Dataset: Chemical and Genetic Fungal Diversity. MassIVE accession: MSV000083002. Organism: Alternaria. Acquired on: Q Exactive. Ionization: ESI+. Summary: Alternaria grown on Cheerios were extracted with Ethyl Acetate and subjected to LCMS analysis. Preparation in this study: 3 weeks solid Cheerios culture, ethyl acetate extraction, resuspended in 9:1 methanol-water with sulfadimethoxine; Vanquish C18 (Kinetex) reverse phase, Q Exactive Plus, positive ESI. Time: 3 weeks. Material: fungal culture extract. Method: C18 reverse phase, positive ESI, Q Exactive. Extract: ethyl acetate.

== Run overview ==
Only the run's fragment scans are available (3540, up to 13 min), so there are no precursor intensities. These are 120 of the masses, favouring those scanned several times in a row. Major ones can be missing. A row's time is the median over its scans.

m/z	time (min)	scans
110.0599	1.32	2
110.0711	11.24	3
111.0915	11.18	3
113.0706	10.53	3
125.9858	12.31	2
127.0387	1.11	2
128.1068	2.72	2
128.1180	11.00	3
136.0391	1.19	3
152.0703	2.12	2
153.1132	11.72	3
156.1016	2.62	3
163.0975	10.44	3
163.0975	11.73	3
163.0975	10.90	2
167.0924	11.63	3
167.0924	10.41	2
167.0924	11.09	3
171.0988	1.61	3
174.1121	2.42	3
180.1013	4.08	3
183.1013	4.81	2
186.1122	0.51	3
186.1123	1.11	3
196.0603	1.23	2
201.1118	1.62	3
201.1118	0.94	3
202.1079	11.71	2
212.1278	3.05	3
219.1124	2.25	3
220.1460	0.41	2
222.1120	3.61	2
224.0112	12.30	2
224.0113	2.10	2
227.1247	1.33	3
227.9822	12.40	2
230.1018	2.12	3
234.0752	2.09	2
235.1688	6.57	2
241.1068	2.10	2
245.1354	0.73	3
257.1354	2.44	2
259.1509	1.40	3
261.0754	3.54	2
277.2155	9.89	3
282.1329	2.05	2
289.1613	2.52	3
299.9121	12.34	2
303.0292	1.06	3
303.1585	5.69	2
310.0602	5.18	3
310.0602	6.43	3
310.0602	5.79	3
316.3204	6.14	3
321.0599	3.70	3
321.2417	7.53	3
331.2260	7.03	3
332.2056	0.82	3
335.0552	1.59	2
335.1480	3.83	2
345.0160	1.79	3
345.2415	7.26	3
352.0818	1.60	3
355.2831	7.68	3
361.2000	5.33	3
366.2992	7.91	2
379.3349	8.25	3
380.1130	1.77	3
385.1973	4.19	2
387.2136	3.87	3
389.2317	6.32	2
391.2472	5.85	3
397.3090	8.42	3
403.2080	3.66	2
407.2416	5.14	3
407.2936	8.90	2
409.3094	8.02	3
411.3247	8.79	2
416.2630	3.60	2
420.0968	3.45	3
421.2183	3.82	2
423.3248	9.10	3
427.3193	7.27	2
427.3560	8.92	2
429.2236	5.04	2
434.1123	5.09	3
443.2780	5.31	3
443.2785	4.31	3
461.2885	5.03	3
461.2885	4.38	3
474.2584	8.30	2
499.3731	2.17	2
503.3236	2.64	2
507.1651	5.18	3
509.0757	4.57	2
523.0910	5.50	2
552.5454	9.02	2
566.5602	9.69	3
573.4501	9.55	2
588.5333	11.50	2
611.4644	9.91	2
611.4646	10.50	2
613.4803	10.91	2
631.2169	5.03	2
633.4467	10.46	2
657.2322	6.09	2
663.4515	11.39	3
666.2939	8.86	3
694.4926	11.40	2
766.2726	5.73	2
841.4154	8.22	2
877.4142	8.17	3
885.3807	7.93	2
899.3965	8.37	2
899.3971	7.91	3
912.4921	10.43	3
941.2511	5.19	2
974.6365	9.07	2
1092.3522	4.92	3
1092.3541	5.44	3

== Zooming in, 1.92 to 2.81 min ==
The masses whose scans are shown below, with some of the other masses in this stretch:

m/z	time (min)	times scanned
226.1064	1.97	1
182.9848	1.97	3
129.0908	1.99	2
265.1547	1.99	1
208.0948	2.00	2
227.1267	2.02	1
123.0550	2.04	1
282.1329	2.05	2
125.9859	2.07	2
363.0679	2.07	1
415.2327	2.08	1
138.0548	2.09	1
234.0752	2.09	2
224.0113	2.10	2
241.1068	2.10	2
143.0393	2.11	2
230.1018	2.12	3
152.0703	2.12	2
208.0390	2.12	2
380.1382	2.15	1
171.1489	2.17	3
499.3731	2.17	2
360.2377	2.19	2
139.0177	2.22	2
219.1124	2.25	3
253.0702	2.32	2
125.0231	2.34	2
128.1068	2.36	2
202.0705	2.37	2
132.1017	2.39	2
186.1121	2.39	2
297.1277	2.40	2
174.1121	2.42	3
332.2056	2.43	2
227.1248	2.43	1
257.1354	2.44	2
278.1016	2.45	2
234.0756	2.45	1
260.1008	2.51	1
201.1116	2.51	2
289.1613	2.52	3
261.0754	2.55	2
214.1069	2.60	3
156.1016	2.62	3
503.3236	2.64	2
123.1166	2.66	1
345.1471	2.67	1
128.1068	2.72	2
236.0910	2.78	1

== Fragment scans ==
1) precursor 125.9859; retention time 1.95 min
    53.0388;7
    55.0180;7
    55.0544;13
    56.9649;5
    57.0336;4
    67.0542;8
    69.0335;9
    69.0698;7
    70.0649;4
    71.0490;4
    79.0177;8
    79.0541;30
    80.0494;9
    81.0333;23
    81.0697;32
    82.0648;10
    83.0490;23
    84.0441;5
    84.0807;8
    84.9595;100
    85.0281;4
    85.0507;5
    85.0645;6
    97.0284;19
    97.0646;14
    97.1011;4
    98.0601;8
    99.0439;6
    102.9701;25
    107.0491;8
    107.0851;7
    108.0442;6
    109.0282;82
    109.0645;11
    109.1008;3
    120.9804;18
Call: By mass alone: 79.0177 C5H3O+. Formula: undetermined. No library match.

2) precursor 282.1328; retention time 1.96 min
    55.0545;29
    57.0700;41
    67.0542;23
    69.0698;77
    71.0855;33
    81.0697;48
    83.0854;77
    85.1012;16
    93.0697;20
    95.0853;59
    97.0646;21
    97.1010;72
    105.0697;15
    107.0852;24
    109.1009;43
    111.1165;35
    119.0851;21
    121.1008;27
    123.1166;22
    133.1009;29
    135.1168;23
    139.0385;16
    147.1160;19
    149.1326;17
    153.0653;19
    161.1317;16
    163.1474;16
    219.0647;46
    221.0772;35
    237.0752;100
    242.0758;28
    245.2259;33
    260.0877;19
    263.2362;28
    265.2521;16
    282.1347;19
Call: Ion C14H20NO5+, likely [M+NH4]+ of C14H16O5; structure open. (p = 0.81).
Possible structures for C14H16O5 [M+NH4]+ (probability): 12% ethyl 4,6-dimethoxy-3-methyl-1-benzofuran-2-carboxylate, CCOC(=O)c1oc2cc(OC)cc(OC)c2c1C | 8% CCOC(=O)c1c(C)oc2cc(OCC)c(O)cc12 | 8% ethyl 5,6-dimethoxy-2-methyl-1-benzofuran-3-carboxylate, CCOC(=O)c1c(C)oc2cc(OC)c(OC)cc12 | 72% not listed
Annotated peaks: 282.1347: C14H20NO5+ precursor | 237.0752: C12H13O5+ (C2H7N lost) | 219.0647: C12H11O4+ | 163.1474: C12H19+ (C2HNO5 lost) | 161.1317: C12H17+ (C2H3NO5 lost) | 149.1326: C11H17+ (C3H3NO5 lost) | 147.1160: C11H15+ (C3H5NO5 lost) | 139.0385: C7H7O3+ (C7H13NO2 lost) | 135.1168: C10H15+ (C4H5NO5 lost) | 133.1009: C10H13+ (C4H7NO5 lost) | 123.1166: C9H15+ (C5H5NO5 lost) | 121.1008: C9H13+ (C5H7NO5 lost) | 119.0851: C9H11+ (C5H9NO5 lost) | 111.1165: C8H15+ (C6H5NO5 lost) | 109.1009: C8H13+ (C6H7NO5 lost) | 107.0852: C8H11+ (C6H9NO5 lost) | 105.0697: C8H9+ (C6H11NO5 lost) | 97.1010: C7H13+ (C7H7NO5 lost) | 97.0646: C6H9O+ (C8H11NO4 lost) | 95.0853: C7H11+ (C7H9NO5 lost) | 93.0697: C7H9+ (C7H11NO5 lost) | 85.1012: C6H13+ (C8H7NO5 lost) | 83.0854: C6H11+ (C8H9NO5 lost) | 81.0697: C6H9+ | 71.0855: C5H11+ | 69.0698: C5H9+ | 67.0542: C5H7+ | 57.0700: C4H9+ | 55.0545: C4H7+

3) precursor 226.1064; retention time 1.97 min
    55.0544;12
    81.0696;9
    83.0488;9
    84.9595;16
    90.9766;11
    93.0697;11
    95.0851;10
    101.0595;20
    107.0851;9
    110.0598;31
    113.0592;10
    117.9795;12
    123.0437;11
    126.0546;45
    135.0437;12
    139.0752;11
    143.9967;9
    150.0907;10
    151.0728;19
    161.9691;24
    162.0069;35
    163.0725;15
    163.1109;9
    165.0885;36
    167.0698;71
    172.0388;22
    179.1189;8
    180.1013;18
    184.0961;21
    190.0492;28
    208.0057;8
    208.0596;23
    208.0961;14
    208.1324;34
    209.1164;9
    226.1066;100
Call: Ion C11H16NO4+, likely [M+H]+ of C11H15NO4; structure open. (p = 0.81).
Annotated peaks: 226.1066: C11H16NO4+ precursor | 208.0961: C11H14NO3+ (H2O lost) | 184.0961: C9H14NO3+ (C2H2O lost) | 180.1013: C10H14NO2+ (CH2O2 lost) | 167.0698: C9H11O3+ (C2H5NO lost) | 150.0907: C9H12NO+ (C2H4O3 lost) | 139.0752: C8H11O2+ (C3H5NO2 lost) | 135.0437: C8H7O2+ (C3H9NO2 lost) | 126.0546: C6H8NO2+ (C5H8O2 lost) | 123.0437: C7H7O2+ (C4H9NO2 lost) | 113.0592: C6H9O2+ (C5H7NO2 lost) | 110.0598: C6H8NO+ (C5H8O3 lost) | 107.0851: C8H11+ (C3H5NO4 lost) | 101.0595: C5H9O2+ (C6H7NO2 lost) | 95.0851: C7H11+ (C4H5NO4 lost) | 93.0697: C7H9+ (C4H7NO4 lost) | 83.0488: C5H7O+ (C6H9NO3 lost) | 81.0696: C6H9+ (C5H7NO4 lost) | 55.0544: C4H7+ (C7H9NO4 lost)

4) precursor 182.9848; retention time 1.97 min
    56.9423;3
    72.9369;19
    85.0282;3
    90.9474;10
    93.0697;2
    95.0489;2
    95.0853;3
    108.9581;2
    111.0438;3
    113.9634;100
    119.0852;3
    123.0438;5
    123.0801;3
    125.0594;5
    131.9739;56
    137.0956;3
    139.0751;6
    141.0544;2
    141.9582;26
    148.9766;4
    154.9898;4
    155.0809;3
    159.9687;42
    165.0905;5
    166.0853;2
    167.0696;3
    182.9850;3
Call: Reads as inorganic or metal-containing ion. (p = 0.80)

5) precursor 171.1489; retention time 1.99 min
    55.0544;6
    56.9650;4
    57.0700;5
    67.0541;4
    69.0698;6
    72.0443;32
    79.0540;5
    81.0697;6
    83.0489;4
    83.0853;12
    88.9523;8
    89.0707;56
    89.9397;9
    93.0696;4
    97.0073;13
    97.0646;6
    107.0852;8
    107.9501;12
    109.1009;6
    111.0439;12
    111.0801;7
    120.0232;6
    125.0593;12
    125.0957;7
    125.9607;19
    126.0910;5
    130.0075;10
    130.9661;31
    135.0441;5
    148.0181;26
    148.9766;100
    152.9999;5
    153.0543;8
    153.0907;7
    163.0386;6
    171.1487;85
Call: Ion formula probably C9H19N2O+. Much of the strong signal is not assigned to this ion.

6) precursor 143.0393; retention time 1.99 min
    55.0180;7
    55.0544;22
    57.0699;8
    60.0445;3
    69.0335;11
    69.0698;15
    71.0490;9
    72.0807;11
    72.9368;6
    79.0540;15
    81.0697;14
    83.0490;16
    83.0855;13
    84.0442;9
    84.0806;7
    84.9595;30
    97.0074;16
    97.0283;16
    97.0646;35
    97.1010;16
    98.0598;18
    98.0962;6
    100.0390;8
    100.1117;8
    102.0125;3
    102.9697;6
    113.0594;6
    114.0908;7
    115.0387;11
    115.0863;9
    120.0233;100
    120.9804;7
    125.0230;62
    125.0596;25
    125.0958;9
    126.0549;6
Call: By mass alone: 98.0598 C5H8NO+, 97.0646 C6H9O+, 84.0442 C4H6NO+, 83.0490 C5H7O+, 81.0697 C6H9+, 79.0540 C6H7+, 71.0490 C4H7O+, 69.0698 C5H9+, 69.0335 C4H5O+. Formula: undetermined. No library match.

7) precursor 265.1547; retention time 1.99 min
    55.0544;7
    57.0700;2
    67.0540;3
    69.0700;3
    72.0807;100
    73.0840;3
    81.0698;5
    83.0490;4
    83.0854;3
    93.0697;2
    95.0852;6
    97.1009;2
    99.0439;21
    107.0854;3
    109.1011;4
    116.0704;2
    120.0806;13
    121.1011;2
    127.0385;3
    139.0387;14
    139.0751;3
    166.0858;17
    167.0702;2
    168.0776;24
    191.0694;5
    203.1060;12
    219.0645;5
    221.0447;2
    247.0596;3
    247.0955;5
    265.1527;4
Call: [M+H]+ of C14H20N2O3; a weak lead is Valylphenylalanine, CC(C)C(N)C(=O)NC(Cc1ccccc1)C(=O)O or something close to it. (p = 0.56). Class: Carboxylic acids and derivatives.
Annotated peaks: 265.1527: C14H21N2O3+ precursor | 203.1060: C13H15O2+ (CH6N2O lost) | 191.0694: C11H11O3+ (C3H10N2 lost) | 168.0776: C9H12O3+• | 166.0858: C9H12NO2+ (C5H9NO lost) | 139.0387: C7H7O3+ (C7H14N2 lost) | 120.0806: C8H10N+ (C6H11NO3 lost) | 99.0439: C5H7O2+ (C9H14N2O lost) | 95.0852: C7H11+ (C7H10N2O3 lost) | 83.0490: C5H7O+ (C9H14N2O2 lost) | 81.0698: C6H9+ (C8H12N2O3 lost) | 72.0807: C4H10N+ (C10H11NO3 lost) | 55.0544: C4H7+

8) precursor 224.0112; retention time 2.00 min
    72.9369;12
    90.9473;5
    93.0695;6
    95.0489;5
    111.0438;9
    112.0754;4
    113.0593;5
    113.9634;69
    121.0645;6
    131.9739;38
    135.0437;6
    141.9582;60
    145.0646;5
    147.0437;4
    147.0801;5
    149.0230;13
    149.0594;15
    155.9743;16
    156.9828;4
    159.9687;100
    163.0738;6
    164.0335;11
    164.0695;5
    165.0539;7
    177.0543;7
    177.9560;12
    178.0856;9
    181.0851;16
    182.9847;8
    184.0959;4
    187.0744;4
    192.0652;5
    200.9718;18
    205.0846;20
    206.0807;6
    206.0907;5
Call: Probably not a sample metabolite as such: iron adduct ion, FeC7H10N3O2+. (p = 0.88)

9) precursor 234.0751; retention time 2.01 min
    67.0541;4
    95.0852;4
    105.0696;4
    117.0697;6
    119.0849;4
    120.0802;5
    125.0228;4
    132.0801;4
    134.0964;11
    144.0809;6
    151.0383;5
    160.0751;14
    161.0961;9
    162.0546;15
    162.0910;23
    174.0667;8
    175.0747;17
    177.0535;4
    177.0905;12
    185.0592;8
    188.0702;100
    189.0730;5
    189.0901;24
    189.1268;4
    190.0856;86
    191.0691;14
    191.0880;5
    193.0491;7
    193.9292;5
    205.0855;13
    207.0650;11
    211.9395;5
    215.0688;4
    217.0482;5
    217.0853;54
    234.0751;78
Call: Ion formula probably C12H12NO4+. A better scan would help confirm this. (p = 0.66).
Annotated peaks: 234.0751: C12H12NO4+ precursor | 217.0482: C12H9O4+ (NH3 lost) | 207.0650: C11H11O4+ (HCN lost) | 193.0491: C10H9O4+ (C2H3N lost) | 191.0691: C11H11O3+ (HNCO lost) | 190.0856: C11H12NO2+ (CO2 lost) | 188.0702: C11H10NO2+ (CH2O2 lost) | 177.0535: C10H9O3+ (C2H3NO lost) | 175.0747: C11H11O2+ (CHNO2 lost) | 162.0910: C10H12NO+ (C2O3 lost) | 162.0546: C9H8NO2+ (C3H4O2 lost) | 160.0751: C10H10NO+ (C2H2O3 lost) | 151.0383: C8H7O3+ (C4H5NO lost) | 144.0809: C10H10N+ (C2H2O4 lost) | 134.0964: C9H12N+ (C3O4 lost) | 132.0801: C9H10N+ (C3H2O4 lost) | 125.0228: C6H5O3+ (C6H7NO lost) | 120.0802: C8H10N+ (C4H2O4 lost) | 119.0849: C9H11+ (C3HNO4 lost) | 117.0697: C9H9+ (C3H3NO4 lost) | 105.0696: C8H9+ (C4H3NO4 lost)

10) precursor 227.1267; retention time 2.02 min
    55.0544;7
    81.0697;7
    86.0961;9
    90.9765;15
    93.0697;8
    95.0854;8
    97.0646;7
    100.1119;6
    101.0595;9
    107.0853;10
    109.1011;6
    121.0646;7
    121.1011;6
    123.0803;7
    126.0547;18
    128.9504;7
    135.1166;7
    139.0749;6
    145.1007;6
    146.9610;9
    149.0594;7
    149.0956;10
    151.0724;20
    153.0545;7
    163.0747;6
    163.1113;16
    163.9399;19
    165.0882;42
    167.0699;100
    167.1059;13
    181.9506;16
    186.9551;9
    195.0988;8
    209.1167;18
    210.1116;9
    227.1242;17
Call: Ion C12H19O4+, likely [M+H]+ of C12H18O4; structure open. A better scan would help confirm this. (p = 0.80).
Annotated peaks: 209.1167: C12H17O3+ (H2O lost) | 167.1059: C10H15O2+ (C2H4O2 lost) | 167.0699: C9H11O3+ (C3H8O lost) | 163.1113: C11H15O+ (CH2O2 + H2O lost) | 163.0747: C10H11O2+ | 153.0545: C8H9O3+ (C4H10O lost) | 149.0956: C10H13O+ (C2H6O3 lost) | 149.0594: C9H9O2+ | 145.1007: C11H13+ | 139.0749: C8H11O2+ (C4H8O2 lost) | 135.1166: C10H15+ (C2H4O4 lost) | 123.0803: C8H11O+ (C4H8O3 lost) | 121.1011: C9H13+ (C3H6O4 lost) | 121.0646: C8H9O+ (C4H10O3 lost) | 109.1011: C8H13+ (C4H6O4 lost) | 107.0853: C8H11+ (C4H8O4 lost) | 101.0595: C5H9O2+ (C7H10O2 lost) | 97.0646: C6H9O+ (C6H10O3 lost) | 95.0854: C7H11+ (C5H8O4 lost) | 93.0697: C7H9+ (C5H10O4 lost) | 81.0697: C6H9+ (C6H10O4 lost) | 55.0544: C4H7+ (C8H12O4 lost)

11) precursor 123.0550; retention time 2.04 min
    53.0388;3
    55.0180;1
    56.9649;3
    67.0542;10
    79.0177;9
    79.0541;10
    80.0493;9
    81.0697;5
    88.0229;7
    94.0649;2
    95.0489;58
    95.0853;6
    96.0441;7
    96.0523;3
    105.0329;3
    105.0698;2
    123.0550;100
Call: Ion formula C6H7N2O+; adduct and structure open.

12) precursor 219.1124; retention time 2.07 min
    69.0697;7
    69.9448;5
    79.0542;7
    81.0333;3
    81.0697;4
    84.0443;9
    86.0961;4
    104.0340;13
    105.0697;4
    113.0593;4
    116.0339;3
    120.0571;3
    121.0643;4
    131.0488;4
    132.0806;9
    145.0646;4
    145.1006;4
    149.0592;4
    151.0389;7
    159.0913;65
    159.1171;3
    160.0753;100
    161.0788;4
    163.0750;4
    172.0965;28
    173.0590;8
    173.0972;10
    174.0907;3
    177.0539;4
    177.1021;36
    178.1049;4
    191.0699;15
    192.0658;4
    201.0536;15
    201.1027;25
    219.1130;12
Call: Ion C12H15N2O2+, likely [M+H]+ of C12H14N2O2; structure open. (p = 0.73).
Annotated peaks: 219.1130: C12H15N2O2+ precursor | 201.1027: C12H13N2O+ (H2O lost) | 177.1021: C10H13N2O+ (C2H2O lost) | 173.0590: C11H9O2+ (CH6N2 lost) | 160.0753: C10H10NO+ (C2H5NO lost) | 159.0913: C10H11N2+ (C2H4O2 lost) | 149.0592: C9H9O2+ (C3H6N2 lost) | 145.0646: C10H9O+ (C2H6N2O lost) | 132.0806: C9H10N+ (C3H5NO2 lost) | 131.0488: C9H7O+ (C3H8N2O lost) | 84.0443: C4H6NO+ (C8H9NO lost) | 79.0542: C6H7+ (C6H8N2O2 lost) | 69.0697: C5H9+ (C7H6N2O2 lost)

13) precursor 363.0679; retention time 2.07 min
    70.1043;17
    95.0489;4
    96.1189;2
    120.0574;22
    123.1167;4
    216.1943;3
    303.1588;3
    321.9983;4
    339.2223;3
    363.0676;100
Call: Ion formula C15H16NaO9+; adduct and structure open. This ion alone may not settle the call.

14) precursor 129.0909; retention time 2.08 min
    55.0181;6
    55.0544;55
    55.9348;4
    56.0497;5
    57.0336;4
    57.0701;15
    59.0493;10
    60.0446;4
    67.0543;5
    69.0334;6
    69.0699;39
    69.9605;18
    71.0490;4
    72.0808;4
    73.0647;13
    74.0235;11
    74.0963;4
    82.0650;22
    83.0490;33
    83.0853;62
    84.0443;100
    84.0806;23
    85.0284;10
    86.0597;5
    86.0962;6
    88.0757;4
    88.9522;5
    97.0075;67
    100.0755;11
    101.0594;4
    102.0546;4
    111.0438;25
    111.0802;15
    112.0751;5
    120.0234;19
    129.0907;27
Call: Losses from the precursor: H2O to 111.0802, CH2O2 to 83.0853, C2H6O to 83.0490, C2H4O2 to 69.0699. By mass alone: 111.0802 C7H11O+, 100.0755 C5H10NO+, 85.0284 C4H5O2+, 84.0806 C5H10N+, 84.0443 C4H6NO+, 83.0853 C6H11+, 83.0490 C5H7O+, 82.0650 C5H8N+, 73.0647 C4H9O+, 69.0699 C5H9+, 69.0334 C4H5O+, 59.0493 C3H7O+, 57.0701 C4H9+, 55.0544 C4H7+, 55.0181 C3H3O+. Formula: undetermined. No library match.

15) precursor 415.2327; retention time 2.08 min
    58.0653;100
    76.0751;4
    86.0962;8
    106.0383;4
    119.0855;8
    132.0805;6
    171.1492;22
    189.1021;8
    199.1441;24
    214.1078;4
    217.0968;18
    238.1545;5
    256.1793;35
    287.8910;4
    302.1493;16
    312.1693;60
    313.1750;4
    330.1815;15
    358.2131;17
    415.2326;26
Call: Likely Tentoxin, CC(C)CC1NC(=O)C(C)N(C)C(=O)CNC(=O)C(=Cc2ccccc2)N(C)C1=O or a close isomer (C22H30N4O4, [M+H]+). (p = 0.82).
Annotated peaks: 415.2326: C22H31N4O4+ precursor | 330.1815: C18H24N3O3+ (C4H7NO lost) | 312.1693: C18H22N3O2+ (C4H9NO2 lost) | 302.1493: C16H20N3O3+ (C6H11NO lost) | 238.1545: C12H20N3O2+ (C10H11NO2 lost) | 217.0968: C12H13N2O2+ (C10H18N2O2 lost) | 199.1441: C10H19N2O2+ | 189.1021: C11H13N2O+ | 171.1492: C9H19N2O+ | 132.0805: C9H10N+ | 119.0855: C9H11+ | 86.0962: C5H12N+ | 58.0653: C3H8N+

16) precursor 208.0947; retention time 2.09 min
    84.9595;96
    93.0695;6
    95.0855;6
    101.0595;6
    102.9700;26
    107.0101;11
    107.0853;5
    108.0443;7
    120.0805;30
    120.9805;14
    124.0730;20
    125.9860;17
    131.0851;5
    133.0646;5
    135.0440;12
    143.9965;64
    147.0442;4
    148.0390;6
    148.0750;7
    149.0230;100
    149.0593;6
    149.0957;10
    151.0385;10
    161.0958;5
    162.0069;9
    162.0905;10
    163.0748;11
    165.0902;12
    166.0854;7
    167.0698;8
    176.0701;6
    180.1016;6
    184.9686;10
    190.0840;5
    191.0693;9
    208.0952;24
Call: Ion formula probably C9H15NNaO3+. This ion alone may not settle the call. Much of the strong signal is not assigned to this ion.

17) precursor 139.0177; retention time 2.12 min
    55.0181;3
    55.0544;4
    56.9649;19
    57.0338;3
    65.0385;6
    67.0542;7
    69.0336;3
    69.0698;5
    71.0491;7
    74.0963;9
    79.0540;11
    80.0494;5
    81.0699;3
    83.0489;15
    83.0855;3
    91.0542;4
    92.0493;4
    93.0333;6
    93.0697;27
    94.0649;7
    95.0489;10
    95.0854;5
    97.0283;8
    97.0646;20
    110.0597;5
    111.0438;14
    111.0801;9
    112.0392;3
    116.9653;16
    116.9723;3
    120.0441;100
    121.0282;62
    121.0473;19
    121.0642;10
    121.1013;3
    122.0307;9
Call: By mass alone: 65.0385 C5H5+. Formula: undetermined. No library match.

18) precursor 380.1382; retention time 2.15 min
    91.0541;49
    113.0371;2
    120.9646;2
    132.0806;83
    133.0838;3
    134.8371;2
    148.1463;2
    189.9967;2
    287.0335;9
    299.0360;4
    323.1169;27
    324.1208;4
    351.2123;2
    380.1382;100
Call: [M+H]+ of C24H17N3O2, probably Benzomalvin B, CN1C(=O)c2ccccc2-n2c(nc3ccccc3c2=O)C1=Cc1ccccc1. (p = 0.71).
Possible structures for C24H17N3O2 [M+H]+ (probability): 71% Benzomalvin B, CN1C(=O)c2ccccc2-n2c(nc3ccccc3c2=O)C1=Cc1ccccc1 | 29% not listed
Annotated peaks: 380.1382: C24H18N3O2+ precursor | 323.1169: C22H15N2O+ (C2H3NO lost) | 132.0806: C9H10N+ | 91.0541: C7H7+ benzyl/tropylium

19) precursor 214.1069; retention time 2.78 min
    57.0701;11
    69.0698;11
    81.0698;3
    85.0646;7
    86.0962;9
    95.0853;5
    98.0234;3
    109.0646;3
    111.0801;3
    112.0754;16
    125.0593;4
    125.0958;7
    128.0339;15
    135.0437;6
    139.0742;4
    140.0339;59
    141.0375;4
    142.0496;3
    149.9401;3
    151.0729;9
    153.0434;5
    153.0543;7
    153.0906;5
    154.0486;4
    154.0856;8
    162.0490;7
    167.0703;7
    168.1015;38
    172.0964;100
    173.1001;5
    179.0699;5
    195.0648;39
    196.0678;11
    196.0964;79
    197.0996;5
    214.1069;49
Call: Ion formula C10H16NO4+; adduct and structure open. (p = 0.99).
Annotated peaks: 214.1069: C10H16NO4+ precursor | 196.0964: C10H14NO3+ (H2O lost) | 179.0699: C10H11O3+ (H2O + NH3 lost) | 172.0964: C8H14NO3+ (C2H2O lost) | 168.1015: C9H14NO2+ (CH2O2 lost) | 167.0703: C9H11O3+ (CH5NO lost) | 154.0856: C8H12NO2+ (C2H4O2 lost) | 154.0486: C7H8NO3+ (C3H8O lost) | 153.0906: C9H13O2+ (CH3NO2 lost) | 153.0543: C8H9O3+ (C2H7NO lost) | 140.0339: C6H6NO3+ (C4H10O lost) | 135.0437: C8H7O2+ | 128.0339: C5H6NO3+ (C5H10O lost) | 125.0958: C8H13O+ (C2H3NO3 lost) | 125.0593: C7H9O2+ (C3H7NO2 lost) | 112.0754: C6H10NO+ (C4H6O3 lost) | 95.0853: C7H11+ (C3H5NO4 lost) | 86.0962: C5H12N+ (C5H4O4 lost) | 85.0646: C5H9O+ (C5H7NO3 lost) | 69.0698: C5H9+ (C5H7NO4 lost) | 57.0701: C4H9+ (C6H7NO4 lost)

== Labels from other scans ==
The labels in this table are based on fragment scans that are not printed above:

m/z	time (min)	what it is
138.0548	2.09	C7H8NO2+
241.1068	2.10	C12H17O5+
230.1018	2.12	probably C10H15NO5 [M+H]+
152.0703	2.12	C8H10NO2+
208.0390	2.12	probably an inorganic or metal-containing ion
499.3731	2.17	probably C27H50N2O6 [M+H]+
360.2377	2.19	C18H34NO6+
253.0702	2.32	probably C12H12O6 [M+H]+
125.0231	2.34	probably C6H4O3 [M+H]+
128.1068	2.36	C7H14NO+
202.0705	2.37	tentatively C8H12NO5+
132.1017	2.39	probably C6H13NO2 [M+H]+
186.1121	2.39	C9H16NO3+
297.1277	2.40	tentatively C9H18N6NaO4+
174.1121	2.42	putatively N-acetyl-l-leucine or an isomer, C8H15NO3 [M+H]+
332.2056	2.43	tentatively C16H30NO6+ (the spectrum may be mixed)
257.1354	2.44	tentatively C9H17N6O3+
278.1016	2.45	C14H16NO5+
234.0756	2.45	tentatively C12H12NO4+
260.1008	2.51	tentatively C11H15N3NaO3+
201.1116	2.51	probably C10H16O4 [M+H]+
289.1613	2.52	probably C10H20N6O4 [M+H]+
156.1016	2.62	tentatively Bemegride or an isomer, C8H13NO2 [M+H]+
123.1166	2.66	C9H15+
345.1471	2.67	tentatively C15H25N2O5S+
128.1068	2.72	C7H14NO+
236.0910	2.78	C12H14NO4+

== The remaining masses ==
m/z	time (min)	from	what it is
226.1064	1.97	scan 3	probably C11H15NO4 [M+H]+
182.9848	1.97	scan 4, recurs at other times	probably an inorganic or metal-containing ion (perhaps background, or a peak's tail)
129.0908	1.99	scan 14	unknown
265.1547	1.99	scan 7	tentatively Valylphenylalanine or an isomer, C14H20N2O3 [M+H]+
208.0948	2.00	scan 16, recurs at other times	tentatively C9H15NNaO3+ (the spectrum may be mixed) (perhaps background, or a peak's tail)
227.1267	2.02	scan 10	probably C12H18O4 [M+H]+
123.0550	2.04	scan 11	probably C6H7N2O+
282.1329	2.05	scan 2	probably C14H16O5 [M+NH4]+
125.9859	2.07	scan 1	unknown
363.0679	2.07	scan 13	probably C15H16NaO9+
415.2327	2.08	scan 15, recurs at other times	likely Tentoxin or an isomer, C22H30N4O4 [M+H]+ (perhaps background, or a peak's tail)
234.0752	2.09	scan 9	tentatively C12H12NO4+
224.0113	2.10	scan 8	probably an iron adduct ion
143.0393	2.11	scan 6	unknown
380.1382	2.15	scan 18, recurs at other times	likely Benzomalvin B, C24H17N3O2 [M+H]+ (perhaps background, or a peak's tail)
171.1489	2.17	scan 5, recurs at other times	tentatively C9H19N2O+ (the spectrum may be mixed) (perhaps background, or a peak's tail)
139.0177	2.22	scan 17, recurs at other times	unknown (perhaps background, or a peak's tail)
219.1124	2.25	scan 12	probably C12H14N2O2 [M+H]+
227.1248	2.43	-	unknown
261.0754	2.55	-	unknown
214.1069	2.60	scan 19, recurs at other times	C10H16NO4+ (perhaps background, or a peak's tail)
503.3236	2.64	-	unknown